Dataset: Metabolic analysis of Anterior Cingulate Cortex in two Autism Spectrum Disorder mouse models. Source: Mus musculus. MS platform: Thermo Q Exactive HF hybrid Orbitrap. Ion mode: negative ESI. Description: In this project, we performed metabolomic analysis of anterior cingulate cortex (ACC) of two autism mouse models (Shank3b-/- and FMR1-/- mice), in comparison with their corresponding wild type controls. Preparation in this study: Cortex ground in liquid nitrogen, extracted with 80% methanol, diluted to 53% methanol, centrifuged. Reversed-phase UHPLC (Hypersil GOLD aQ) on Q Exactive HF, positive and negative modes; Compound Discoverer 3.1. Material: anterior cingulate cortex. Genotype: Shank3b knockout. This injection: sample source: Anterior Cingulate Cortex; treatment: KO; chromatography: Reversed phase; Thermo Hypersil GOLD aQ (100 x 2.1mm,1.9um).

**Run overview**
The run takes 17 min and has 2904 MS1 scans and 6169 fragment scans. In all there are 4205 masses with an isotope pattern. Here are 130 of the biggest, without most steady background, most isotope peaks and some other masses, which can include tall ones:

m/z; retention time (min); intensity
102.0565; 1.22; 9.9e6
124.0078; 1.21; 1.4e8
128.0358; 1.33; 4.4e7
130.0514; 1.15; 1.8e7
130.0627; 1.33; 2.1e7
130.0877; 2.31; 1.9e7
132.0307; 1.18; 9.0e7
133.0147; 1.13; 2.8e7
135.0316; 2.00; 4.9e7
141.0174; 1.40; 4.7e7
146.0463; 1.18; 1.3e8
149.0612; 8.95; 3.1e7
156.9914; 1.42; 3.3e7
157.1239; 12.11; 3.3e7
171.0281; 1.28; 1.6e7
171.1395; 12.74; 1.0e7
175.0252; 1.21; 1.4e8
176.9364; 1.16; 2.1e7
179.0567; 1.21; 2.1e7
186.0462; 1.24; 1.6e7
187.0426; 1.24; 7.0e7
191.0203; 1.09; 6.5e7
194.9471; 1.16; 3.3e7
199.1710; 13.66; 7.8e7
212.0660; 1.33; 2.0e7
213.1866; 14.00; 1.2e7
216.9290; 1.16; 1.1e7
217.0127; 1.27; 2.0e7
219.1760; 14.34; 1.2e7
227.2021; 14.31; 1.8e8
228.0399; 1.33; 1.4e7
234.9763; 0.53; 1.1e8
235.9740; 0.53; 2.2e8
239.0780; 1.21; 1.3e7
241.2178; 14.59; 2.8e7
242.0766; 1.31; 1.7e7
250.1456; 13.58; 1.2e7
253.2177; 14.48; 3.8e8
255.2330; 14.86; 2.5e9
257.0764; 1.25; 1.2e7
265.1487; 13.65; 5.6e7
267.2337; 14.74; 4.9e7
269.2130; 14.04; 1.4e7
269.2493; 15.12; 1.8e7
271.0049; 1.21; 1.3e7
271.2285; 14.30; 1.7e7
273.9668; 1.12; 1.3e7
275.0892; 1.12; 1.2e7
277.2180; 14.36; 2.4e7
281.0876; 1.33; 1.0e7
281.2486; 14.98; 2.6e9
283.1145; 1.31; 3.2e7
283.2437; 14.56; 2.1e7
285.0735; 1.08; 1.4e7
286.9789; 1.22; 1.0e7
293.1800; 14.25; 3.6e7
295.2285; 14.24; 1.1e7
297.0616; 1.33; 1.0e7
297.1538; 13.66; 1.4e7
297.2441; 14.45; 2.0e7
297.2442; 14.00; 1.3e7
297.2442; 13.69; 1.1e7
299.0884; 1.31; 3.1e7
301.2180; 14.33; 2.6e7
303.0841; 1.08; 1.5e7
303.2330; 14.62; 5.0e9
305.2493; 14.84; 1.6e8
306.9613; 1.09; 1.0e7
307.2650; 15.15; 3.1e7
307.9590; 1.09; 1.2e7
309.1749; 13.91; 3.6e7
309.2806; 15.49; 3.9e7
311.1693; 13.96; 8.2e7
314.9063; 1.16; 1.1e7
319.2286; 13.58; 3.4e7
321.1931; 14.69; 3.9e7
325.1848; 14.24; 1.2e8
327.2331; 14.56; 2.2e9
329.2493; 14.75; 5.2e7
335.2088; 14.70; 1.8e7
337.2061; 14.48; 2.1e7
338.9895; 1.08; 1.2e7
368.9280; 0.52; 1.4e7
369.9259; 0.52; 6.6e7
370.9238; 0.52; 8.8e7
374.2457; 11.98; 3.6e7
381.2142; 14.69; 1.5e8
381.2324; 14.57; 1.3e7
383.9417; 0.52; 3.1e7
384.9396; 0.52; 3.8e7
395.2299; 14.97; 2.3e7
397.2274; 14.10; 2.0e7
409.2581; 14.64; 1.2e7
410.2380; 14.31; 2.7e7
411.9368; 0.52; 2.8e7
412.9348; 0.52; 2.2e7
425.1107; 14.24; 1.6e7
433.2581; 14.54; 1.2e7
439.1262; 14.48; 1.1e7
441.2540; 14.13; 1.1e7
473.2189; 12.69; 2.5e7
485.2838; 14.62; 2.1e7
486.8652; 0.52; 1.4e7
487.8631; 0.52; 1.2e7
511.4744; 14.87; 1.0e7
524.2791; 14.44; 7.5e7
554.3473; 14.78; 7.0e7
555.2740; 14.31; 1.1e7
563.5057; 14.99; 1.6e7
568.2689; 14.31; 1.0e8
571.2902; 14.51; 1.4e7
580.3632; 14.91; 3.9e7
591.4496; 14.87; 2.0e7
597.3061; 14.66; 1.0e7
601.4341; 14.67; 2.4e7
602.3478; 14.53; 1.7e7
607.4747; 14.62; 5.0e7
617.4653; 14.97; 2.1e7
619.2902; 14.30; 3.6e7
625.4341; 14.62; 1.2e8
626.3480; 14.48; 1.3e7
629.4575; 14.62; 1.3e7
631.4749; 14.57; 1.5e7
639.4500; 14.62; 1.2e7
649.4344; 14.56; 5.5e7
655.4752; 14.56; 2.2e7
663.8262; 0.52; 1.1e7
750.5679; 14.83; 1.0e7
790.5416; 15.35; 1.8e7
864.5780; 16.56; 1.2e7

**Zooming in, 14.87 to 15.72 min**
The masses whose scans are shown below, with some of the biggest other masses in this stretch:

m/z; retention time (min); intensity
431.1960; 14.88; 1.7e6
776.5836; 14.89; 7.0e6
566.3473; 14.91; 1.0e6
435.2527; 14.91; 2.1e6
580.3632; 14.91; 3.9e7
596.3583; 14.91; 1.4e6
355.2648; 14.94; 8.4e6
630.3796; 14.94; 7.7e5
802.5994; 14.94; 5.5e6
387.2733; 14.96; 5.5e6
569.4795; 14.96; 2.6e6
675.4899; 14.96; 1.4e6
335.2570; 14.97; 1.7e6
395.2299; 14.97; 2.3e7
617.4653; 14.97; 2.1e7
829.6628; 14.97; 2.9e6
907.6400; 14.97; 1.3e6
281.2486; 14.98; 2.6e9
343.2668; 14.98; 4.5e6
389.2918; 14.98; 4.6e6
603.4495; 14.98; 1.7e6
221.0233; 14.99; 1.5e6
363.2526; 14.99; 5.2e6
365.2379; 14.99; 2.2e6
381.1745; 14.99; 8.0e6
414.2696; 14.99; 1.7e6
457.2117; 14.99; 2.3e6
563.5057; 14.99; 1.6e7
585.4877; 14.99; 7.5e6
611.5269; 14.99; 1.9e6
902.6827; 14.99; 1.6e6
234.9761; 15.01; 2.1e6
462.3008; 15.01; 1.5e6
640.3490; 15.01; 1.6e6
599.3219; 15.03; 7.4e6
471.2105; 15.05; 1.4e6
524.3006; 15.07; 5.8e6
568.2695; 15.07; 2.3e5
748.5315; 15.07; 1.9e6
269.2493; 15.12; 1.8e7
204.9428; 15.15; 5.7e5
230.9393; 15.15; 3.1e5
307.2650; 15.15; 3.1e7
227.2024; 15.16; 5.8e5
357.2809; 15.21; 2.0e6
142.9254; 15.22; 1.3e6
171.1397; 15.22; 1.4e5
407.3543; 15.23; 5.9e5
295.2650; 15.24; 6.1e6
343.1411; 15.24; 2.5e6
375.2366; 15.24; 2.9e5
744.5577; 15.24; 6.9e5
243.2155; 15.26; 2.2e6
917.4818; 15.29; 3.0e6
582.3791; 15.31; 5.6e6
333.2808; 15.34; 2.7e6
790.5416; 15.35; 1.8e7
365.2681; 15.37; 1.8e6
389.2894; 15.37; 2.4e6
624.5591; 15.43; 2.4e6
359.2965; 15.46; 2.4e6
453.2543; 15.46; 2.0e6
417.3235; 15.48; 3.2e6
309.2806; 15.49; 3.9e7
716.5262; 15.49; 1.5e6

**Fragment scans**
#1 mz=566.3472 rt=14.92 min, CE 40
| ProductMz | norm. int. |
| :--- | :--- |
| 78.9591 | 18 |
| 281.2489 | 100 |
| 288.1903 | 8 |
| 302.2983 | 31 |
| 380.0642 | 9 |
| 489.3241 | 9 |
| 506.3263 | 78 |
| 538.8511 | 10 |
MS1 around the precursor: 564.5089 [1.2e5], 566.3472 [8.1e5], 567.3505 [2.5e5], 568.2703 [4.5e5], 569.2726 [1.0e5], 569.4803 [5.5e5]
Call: Fragment formulas: 506.3263 C25H49NO7P-, 281.2489 C18H33O2-, 78.9591 O3P-. LPC 18:1, C26H52NO7P, [M+HCOO]-; lysophosphatidylcholine by its class-specific fragments.

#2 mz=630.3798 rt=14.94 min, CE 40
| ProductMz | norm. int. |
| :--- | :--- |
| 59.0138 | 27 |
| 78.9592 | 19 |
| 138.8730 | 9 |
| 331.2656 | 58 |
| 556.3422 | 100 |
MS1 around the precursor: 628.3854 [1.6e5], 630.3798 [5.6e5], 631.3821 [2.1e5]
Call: Formula only (level 4): ion C32H57NO9P-; adduct uncertain.

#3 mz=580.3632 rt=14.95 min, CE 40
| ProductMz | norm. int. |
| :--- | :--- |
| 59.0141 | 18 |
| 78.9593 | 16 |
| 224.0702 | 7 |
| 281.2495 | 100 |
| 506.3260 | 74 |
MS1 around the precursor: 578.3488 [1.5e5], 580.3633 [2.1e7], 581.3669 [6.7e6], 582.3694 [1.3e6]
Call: Comes out with scan 1, and the two masses fit one molecule, C26H52NO7P, as [M+HCOO]- there and [M+CH3COO]- here. The ion is then C28H55NO9P-.

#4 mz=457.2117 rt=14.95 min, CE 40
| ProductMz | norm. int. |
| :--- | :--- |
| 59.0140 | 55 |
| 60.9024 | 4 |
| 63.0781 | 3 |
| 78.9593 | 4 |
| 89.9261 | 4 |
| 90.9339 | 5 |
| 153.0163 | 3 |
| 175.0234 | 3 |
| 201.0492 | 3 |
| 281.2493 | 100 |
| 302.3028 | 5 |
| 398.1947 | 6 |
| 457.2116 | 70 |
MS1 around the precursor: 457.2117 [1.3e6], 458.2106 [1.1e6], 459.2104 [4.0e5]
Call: Not annotated.

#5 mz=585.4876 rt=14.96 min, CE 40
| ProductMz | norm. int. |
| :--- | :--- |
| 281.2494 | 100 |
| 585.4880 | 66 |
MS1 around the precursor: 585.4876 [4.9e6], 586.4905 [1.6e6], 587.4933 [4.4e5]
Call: Ion formula C36H66NaO4-; adduct and structure open. This ion alone may not settle the call. (p = 0.97)

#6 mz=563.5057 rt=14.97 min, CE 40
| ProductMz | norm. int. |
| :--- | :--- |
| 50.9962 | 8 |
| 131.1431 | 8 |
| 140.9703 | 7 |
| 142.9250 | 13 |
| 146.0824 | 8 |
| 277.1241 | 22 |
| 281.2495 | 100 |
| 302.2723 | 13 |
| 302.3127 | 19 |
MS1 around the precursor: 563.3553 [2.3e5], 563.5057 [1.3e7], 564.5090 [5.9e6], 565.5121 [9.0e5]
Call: Ion formula C36H67O4-; adduct and structure open. (p = 0.99) Likely class: Fatty Acyls.

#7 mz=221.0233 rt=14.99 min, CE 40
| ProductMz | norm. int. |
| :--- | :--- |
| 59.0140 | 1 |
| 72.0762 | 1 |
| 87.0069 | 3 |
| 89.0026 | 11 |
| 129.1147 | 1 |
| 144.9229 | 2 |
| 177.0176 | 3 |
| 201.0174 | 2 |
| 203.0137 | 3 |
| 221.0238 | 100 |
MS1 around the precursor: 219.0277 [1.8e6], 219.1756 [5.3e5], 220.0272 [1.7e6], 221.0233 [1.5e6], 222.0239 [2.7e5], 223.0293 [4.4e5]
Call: Neutral losses: H2O to 203.0137, HF to 201.0174.

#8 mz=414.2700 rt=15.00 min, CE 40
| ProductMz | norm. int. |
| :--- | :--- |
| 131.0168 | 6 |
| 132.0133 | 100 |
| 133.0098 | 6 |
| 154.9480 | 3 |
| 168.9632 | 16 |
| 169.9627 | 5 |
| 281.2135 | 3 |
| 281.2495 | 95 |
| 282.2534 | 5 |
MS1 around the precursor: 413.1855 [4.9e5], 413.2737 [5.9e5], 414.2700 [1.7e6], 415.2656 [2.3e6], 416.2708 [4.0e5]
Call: Ranked ion formulas (unconfirmed): C22H40NO4S- 0.75. Top candidate: [M-H]- of C22H41NO4S.

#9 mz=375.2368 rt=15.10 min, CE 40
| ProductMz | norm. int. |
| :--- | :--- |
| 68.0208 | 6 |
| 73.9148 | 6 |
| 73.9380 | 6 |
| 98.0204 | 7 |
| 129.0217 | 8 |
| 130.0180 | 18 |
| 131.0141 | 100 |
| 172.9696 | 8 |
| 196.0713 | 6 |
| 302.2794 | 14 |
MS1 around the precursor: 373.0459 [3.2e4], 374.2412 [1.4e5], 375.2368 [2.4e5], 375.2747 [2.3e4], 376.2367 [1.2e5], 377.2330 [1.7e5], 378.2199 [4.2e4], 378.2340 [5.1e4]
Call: Ranked ion formulas (unconfirmed): C23H35O2S- 0.09.

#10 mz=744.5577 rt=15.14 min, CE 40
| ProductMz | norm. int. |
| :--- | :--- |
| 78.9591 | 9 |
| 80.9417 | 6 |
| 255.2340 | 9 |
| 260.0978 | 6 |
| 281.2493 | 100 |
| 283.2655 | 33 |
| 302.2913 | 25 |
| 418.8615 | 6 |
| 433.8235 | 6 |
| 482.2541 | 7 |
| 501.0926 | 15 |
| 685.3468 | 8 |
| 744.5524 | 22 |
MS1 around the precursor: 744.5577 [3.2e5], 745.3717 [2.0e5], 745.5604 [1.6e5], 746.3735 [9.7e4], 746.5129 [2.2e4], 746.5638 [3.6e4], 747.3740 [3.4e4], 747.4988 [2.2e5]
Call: Assigned product ions: 283.2655 C18H35O2-, 281.2493 C18H33O2-, 255.2340 C16H31O2-, 78.9591 O3P-. Likely formula C41H80NO8P ([M-H]-, ion C41H79NO8P-). (p = 0.94) Likely class: Glycerophospholipids.

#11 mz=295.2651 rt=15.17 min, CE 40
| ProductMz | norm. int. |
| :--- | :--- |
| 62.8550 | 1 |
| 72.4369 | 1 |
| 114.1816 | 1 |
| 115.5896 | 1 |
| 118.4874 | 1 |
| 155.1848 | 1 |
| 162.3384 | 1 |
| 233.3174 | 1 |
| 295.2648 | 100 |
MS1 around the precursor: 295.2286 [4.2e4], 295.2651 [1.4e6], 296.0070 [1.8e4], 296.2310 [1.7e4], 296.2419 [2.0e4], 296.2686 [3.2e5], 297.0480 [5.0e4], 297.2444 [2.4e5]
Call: Best ion formula, uncertain: C19H35O2-. A better scan would help confirm this.

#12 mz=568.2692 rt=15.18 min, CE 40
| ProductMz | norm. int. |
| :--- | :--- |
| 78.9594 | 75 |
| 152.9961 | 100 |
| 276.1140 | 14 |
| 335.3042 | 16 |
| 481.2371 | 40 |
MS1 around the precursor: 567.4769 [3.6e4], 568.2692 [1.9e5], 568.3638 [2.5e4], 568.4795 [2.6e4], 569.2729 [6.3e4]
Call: Assigned product ions: 481.2371 C25H38O7P-, 152.9961 C3H6O5P-, 78.9594 O3P-. Probably LPS 22:6, C28H44NO9P, as [M-H]-. (p = 0.85)

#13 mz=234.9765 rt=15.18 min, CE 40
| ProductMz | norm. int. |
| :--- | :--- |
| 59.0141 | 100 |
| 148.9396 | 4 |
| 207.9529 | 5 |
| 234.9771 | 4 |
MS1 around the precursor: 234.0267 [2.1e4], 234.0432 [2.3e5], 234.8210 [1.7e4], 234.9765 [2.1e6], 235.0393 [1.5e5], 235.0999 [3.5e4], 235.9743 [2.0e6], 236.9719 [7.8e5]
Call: Ranked ion formulas (unconfirmed): C6H4ClN2O6- 0.12.

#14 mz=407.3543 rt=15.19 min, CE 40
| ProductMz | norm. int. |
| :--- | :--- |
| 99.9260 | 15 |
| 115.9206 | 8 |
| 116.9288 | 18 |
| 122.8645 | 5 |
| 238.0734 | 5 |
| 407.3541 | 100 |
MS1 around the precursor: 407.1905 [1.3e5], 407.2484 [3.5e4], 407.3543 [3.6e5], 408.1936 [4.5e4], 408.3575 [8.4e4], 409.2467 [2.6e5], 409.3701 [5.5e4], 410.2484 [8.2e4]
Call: Best ion formula, uncertain: C26H47O3-.

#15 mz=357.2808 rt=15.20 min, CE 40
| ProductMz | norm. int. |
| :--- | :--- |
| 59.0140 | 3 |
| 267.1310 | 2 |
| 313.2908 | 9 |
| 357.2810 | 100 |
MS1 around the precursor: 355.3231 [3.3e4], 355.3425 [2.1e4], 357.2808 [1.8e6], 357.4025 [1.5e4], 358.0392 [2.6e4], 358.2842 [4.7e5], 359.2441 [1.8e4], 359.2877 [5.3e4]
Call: Neutral losses: CO2 to 313.2908. Fragment formulas: 313.2908 C23H37-, 59.0140 C2H3O2-. Probably FA 24:5, C24H38O2, as [M-H]-. (p = 0.78)

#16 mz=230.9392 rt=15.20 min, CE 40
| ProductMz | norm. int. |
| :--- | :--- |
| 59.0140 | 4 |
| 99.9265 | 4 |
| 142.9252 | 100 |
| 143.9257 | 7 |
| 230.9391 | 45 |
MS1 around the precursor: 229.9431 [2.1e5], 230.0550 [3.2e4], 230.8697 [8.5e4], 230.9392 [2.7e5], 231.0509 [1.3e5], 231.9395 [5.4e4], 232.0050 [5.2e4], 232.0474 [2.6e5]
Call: Likely inorganic or metal-containing ion. (p = 0.80)

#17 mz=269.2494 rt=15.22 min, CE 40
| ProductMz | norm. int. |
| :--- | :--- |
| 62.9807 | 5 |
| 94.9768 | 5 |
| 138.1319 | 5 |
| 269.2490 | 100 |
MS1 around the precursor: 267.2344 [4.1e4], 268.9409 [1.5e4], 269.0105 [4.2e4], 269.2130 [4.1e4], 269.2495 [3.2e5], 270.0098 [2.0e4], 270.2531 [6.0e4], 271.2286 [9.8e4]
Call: Ion formula C17H33O2-; adduct and structure open.

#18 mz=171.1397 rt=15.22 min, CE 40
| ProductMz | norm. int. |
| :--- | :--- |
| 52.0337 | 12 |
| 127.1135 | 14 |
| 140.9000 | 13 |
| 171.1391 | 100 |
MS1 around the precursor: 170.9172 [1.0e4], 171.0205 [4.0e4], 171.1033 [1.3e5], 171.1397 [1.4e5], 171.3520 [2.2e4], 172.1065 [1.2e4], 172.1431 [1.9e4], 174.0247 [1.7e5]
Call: Likely formula C10H20O2 ([M-H]-, ion C10H19O2-). The spectrum may be mixed.

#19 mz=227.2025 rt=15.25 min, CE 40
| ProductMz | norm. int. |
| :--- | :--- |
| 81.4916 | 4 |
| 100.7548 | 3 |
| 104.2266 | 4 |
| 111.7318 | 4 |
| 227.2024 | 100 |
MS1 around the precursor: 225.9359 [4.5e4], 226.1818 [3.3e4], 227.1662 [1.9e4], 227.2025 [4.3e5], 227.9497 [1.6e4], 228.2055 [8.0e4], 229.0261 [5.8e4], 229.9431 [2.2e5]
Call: Ion formula C14H27O2-; adduct and structure open. A better scan would help confirm this.

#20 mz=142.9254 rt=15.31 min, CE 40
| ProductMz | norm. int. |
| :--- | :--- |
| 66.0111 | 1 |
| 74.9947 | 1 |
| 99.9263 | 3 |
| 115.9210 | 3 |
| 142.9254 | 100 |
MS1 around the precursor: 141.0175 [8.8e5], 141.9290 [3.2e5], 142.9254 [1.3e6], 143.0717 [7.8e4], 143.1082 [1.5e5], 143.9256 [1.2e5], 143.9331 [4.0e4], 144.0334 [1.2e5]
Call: Best ion formula, uncertain: C3BrN2-. A better scan would help confirm this.

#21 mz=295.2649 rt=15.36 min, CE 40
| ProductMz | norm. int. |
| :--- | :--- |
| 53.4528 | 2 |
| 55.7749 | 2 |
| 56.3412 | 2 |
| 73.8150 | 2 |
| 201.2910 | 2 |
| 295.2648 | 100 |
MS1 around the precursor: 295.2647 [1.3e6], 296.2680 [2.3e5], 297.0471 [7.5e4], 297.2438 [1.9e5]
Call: Best ion formula, uncertain: C19H35O2-. A better scan would help confirm this.

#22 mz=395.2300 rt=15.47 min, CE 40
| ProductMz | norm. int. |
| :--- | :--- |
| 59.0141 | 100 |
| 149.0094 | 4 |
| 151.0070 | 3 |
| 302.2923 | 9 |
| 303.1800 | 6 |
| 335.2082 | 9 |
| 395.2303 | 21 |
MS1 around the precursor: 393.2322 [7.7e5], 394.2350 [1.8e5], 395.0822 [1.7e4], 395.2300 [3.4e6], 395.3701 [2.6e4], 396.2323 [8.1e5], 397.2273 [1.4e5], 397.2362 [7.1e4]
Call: Best ion formula, uncertain: C18H35O9-. This ion alone may not settle the call. (p = 0.78)

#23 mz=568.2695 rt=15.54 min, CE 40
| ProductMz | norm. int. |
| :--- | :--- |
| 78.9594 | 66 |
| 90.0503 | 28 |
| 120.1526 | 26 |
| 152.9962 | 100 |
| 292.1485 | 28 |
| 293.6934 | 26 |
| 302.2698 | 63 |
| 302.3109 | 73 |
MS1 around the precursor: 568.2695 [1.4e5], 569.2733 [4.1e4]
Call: Best ion formula, uncertain: C28H43NO9P-. A better scan would help confirm this.

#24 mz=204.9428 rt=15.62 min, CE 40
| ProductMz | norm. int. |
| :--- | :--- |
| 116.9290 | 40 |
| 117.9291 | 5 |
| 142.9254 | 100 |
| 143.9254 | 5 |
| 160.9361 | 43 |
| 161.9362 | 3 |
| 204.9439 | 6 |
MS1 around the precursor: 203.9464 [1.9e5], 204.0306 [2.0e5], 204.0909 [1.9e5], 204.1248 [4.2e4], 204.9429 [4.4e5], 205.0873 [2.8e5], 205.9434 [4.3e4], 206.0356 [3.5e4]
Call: Likely inorganic or metal-containing ion. (p = 0.80)

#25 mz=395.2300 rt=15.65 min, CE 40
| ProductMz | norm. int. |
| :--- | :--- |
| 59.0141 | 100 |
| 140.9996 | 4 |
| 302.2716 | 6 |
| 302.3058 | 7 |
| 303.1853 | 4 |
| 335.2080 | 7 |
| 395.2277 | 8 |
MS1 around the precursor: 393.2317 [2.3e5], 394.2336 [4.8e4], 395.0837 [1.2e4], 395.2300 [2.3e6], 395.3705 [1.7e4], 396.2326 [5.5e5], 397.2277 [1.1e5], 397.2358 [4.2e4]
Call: Best ion formula, uncertain: C18H35O9-. This ion alone may not settle the call. (p = 0.75)

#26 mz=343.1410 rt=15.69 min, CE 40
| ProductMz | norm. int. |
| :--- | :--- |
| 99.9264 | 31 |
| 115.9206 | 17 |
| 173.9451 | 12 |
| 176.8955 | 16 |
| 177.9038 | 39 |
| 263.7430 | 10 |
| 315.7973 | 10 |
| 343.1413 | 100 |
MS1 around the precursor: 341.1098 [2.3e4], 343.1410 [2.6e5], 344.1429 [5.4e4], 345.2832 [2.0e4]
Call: Likely metal adduct ion. A better scan would help confirm this. (p = 0.75)

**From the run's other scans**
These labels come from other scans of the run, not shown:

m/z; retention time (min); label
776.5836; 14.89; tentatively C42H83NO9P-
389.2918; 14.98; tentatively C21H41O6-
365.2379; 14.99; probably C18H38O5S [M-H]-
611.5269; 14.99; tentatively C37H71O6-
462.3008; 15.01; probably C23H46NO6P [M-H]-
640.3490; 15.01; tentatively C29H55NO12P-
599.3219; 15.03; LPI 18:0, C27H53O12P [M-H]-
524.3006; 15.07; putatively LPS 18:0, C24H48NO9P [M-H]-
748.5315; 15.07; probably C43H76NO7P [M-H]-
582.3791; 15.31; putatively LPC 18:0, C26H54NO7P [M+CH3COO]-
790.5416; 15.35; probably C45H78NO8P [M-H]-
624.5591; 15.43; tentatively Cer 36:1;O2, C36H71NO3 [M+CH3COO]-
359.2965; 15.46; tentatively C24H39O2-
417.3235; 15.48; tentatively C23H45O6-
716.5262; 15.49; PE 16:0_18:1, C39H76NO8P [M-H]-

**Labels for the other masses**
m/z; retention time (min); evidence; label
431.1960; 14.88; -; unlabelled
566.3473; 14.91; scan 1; LPC 18:1, C26H52NO7P [M+HCOO]-
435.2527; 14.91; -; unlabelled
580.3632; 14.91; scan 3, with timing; probably [M+CH3COO]- of the molecule that gives 566.3473 (LPC 18:1)
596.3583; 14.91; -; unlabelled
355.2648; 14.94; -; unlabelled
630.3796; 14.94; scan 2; C32H57NO9P-
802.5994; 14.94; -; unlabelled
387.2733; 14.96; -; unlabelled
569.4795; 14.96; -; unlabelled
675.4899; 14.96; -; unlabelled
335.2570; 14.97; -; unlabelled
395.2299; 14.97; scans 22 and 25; tentatively C18H35O9-
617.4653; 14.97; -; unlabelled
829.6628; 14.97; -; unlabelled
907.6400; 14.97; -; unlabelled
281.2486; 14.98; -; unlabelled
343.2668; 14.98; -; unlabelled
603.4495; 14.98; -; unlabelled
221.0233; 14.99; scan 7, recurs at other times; unlabelled (perhaps background, or a peak's tail)
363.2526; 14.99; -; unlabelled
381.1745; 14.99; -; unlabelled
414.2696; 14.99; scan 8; unlabelled
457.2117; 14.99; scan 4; unlabelled
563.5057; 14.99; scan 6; C36H67O4-
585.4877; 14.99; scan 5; probably C36H66NaO4-
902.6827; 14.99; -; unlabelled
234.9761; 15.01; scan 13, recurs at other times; unlabelled (perhaps background, or a peak's tail)
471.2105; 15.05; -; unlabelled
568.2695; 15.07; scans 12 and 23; likely LPS 22:6, C28H44NO9P [M-H]-
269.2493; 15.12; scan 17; probably C17H33O2-
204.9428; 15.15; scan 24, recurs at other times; probably an inorganic or metal-containing ion (perhaps background, or a peak's tail)
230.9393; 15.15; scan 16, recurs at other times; probably an inorganic or metal-containing ion (perhaps background, or a peak's tail)
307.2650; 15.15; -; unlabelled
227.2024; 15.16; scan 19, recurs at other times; probably C14H27O2- (perhaps background, or a peak's tail)
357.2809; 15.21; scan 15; likely FA 24:5, C24H38O2 [M-H]-
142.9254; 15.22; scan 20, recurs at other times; tentatively C3BrN2- (perhaps background, or a peak's tail)
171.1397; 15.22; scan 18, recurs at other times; probably C10H20O2 [M-H]- (the spectrum may be mixed) (perhaps background, or a peak's tail)
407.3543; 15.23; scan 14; tentatively C26H47O3-
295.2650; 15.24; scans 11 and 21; tentatively C19H35O2-
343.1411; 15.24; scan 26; probably a metal adduct ion
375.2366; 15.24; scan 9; unlabelled
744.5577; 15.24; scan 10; probably C41H80NO8P [M-H]-
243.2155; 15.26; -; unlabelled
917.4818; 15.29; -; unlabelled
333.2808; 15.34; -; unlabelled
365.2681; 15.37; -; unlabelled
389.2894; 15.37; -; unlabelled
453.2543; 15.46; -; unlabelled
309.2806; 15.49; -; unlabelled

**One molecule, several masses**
- At 14.91 min, 2 masses probably come from one molecule, LPC 18:1 (C26H52NO7P): 566.3473 [M+HCOO]- and 580.3632 [M+CH3COO]-.